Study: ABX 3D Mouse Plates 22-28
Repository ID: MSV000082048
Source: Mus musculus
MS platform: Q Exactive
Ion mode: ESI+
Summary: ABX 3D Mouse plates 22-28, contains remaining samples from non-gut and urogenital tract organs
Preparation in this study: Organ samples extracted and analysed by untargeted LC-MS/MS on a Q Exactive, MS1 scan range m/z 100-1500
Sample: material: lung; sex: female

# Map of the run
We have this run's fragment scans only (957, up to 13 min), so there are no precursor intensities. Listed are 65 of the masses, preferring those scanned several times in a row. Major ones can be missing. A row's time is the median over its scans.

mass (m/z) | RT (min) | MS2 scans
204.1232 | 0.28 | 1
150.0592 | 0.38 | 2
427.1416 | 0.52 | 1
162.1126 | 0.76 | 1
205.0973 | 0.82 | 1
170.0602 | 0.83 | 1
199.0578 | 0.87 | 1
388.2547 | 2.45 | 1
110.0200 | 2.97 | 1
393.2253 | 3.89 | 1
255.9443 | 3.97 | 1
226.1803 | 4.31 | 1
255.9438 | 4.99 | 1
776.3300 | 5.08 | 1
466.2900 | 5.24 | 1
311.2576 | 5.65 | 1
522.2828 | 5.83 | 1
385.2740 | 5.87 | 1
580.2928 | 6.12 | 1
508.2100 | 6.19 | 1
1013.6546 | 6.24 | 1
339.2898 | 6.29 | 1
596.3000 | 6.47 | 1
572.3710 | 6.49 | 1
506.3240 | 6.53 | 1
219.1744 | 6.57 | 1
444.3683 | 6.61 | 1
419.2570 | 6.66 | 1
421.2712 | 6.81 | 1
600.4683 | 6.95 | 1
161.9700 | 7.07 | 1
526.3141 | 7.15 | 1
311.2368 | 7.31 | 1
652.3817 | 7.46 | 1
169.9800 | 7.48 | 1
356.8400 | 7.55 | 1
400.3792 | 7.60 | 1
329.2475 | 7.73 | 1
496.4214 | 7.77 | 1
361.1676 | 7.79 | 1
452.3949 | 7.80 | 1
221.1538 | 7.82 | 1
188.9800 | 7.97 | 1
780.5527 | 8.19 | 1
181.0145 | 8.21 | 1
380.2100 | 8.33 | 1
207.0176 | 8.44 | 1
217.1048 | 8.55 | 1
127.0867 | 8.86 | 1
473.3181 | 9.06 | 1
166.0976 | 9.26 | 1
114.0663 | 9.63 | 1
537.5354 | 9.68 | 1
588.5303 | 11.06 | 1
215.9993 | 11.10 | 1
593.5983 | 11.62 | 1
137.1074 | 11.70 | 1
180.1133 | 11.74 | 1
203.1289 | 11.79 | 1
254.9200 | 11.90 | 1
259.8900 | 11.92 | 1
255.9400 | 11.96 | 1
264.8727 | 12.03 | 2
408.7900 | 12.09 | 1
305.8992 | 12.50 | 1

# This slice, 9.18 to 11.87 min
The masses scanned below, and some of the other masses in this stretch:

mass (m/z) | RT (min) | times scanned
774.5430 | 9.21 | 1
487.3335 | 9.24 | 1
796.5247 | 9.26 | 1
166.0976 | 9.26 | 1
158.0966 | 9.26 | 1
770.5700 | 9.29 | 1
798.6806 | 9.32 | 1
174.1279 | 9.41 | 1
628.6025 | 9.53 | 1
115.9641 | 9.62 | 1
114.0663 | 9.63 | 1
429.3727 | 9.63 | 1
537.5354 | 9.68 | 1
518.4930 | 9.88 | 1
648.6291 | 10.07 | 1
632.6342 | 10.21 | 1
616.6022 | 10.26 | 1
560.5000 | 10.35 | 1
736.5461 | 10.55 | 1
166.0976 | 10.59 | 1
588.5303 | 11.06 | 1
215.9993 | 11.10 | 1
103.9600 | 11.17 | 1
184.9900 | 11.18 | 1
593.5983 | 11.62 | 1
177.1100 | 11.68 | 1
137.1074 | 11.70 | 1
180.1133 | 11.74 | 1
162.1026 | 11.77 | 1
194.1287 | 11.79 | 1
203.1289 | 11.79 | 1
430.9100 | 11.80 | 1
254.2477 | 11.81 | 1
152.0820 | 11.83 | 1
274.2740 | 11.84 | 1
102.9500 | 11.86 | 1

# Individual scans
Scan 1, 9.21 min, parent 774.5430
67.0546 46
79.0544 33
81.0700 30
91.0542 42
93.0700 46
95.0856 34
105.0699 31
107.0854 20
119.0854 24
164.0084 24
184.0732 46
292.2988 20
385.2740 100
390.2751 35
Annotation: Ion formula C45H77NO7P+; adduct and structure open. Class: Glycerophospholipids.
Peak formulas, by exact mass: 385.2740 C25H37O3+; 184.0732 C5H15NO4P+; 119.0854 C9H11+; 107.0854 C8H11+; 105.0699 C8H9+; 95.0856 C7H11+; 93.0700 C7H9+; 91.0542 C7H7+; 81.0700 C6H9+; 79.0544 C6H7+; 67.0546 C5H7+

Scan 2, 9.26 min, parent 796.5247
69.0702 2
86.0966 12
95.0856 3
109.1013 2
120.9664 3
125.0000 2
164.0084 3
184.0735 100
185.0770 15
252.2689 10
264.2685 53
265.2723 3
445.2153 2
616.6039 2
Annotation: Ion formula C45H76NNaO7P+; adduct and structure open. Class: Glycerophospholipids. This ion alone may not settle the call.
Peak formulas, by exact mass: 264.2685 C18H34N+; 252.2689 C17H34N+; 86.0966 C5H12N+

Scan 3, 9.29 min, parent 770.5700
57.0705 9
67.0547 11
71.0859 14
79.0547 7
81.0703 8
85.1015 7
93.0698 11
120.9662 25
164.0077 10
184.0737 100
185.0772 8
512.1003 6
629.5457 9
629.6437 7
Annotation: Ion formula C43H81NO8P+; adduct and structure open. Class: Glycerophospholipids.
Peak formulas, by exact mass: 184.0737 C5H15NO4P+; 93.0698 C7H9+; 85.1015 C6H13+; 81.0703 C6H9+; 79.0547 C6H7+; 71.0859 C5H11+; 67.0547 C5H7+; 57.0705 C4H9+

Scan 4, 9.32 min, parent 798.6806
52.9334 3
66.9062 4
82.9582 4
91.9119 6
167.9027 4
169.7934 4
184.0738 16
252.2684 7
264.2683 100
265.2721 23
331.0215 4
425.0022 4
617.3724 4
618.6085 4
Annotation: hexosylceramide; HexCer 18:1;O2/23:0; C47H91NO8; [M+H]+. Double-bond positions are not determined.
Peak formulas, by exact mass: 264.2683 C18H34N+; 252.2684 C17H34N+

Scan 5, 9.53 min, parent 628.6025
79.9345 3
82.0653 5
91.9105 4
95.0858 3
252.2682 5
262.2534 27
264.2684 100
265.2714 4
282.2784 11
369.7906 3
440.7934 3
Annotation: The fragments point to ceramide: Cer 18:1;O2/24:2, C42H79NO3, [M+H-H2O]+.
Peak formulas, by exact mass: 282.2784 C18H36NO+; 264.2684 C18H34N+; 262.2534 C18H32N+; 252.2682 C17H34N+; 82.0653 C5H8N+

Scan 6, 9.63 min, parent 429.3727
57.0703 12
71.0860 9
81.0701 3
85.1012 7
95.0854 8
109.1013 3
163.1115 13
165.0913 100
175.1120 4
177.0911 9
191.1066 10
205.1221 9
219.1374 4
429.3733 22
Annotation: Ion formula C29H49O2+; adduct and structure open. Class: Prenol lipids.
Peak formulas, by exact mass: 429.3733 precursor; 205.1221 C13H17O2+; 191.1066 C12H15O2+; 177.0911 C11H13O2+; 175.1120 C12H15O+; 165.0913 C10H13O2+; 163.1115 C11H15O+; 95.0854 C7H11+; 85.1012 C6H13+; 71.0860 C5H11+; 57.0703 C4H9+

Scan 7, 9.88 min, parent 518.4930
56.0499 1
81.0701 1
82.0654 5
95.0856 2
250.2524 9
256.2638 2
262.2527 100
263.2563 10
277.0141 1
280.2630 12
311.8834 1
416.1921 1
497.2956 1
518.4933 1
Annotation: Ion formula C34H64NO2+; adduct and structure open. Class: Sphingolipids.
Peak formulas, by exact mass: 518.4933 precursor; 280.2630 C18H34NO+; 262.2527 C18H32N+; 250.2524 C17H32N+; 82.0654 C5H8N+

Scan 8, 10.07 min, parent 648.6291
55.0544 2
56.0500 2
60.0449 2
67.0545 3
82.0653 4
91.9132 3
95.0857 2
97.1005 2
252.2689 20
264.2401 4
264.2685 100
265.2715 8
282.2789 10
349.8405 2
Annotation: ceramide; Cer 18:1;O2/24:1; C42H81NO3; [M+H]+.
Peak formulas, by exact mass: 282.2789 C18H36NO+; 264.2685 C18H34N+; 252.2689 C17H34N+; 82.0653 C5H8N+

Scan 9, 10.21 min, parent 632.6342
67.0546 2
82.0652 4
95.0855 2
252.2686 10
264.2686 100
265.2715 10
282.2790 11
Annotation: Lipid: Cer 18:1;O2/24:0 (C42H83NO3, [M+H-H2O]+).
Peak formulas, by exact mass: 282.2790 C18H36NO+; 264.2686 C18H34N+; 252.2686 C17H34N+; 82.0652 C5H8N+

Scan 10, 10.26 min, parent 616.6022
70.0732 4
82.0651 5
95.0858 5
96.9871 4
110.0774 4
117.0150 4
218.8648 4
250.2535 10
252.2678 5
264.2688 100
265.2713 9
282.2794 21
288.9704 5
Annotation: Cer 18:1;O2/23:1, C41H79NO3, [M+H-H2O]+; ceramide by its class-specific fragments. Double-bond positions are not determined.
Peak formulas, by exact mass: 282.2794 C18H36NO+; 264.2688 C18H34N+; 250.2535 C17H32N+; 95.0858 C7H11+; 82.0651 C5H8N+

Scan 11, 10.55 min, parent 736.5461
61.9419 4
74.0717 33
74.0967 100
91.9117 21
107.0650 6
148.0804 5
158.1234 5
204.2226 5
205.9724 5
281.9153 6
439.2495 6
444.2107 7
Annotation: By mass alone: 74.0967 C4H12N+, 74.0717 C2H8N3+.

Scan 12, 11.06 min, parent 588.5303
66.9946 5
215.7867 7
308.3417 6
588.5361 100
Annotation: Tentative composition C36H71NNaO3+. This ion alone may not settle the call.

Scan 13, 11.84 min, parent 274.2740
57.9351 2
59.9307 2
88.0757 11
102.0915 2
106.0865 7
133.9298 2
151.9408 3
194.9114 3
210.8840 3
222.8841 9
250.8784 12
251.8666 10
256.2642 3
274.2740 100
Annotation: Ion formula C16H36NO2+; adduct and structure open.

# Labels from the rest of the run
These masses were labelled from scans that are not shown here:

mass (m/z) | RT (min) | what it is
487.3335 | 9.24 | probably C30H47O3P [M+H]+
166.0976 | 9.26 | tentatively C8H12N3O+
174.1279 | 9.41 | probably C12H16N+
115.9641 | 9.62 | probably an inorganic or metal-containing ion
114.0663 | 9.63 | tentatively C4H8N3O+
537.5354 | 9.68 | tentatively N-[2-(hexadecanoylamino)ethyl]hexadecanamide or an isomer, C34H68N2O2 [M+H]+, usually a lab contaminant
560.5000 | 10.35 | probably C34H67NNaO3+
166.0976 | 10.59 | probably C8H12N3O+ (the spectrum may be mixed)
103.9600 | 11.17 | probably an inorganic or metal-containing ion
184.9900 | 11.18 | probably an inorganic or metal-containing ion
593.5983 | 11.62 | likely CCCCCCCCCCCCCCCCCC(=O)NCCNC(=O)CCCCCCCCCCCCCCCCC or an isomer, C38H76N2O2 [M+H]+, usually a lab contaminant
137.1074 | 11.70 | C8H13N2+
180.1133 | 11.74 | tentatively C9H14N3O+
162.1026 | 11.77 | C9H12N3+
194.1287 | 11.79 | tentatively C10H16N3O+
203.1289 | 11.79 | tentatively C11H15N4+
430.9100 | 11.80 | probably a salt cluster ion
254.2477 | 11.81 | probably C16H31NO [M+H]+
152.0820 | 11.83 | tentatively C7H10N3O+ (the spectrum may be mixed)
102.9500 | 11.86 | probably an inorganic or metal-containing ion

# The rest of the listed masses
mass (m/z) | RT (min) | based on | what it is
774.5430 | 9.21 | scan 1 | C45H77NO7P+
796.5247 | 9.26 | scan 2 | probably C45H76NNaO7P+
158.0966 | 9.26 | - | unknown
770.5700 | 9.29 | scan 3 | C43H81NO8P+
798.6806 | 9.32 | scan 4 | HexCer 18:1;O2/23:0, C47H91NO8 [M+H]+
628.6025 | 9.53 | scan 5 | Cer 18:1;O2/24:2, C42H79NO3 [M+H-H2O]+
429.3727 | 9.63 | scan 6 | C29H49O2+
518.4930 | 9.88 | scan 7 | C34H64NO2+
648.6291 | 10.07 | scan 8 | Cer 18:1;O2/24:1, C42H81NO3 [M+H]+
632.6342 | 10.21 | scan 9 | Cer 18:1;O2/24:0, C42H83NO3 [M+H-H2O]+
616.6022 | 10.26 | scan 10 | Cer 18:1;O2/23:1, C41H79NO3 [M+H-H2O]+
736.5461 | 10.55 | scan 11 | unknown
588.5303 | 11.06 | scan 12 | tentatively C36H71NNaO3+
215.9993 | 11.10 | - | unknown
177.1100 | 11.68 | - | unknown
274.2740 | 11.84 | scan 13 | probably C16H36NO2+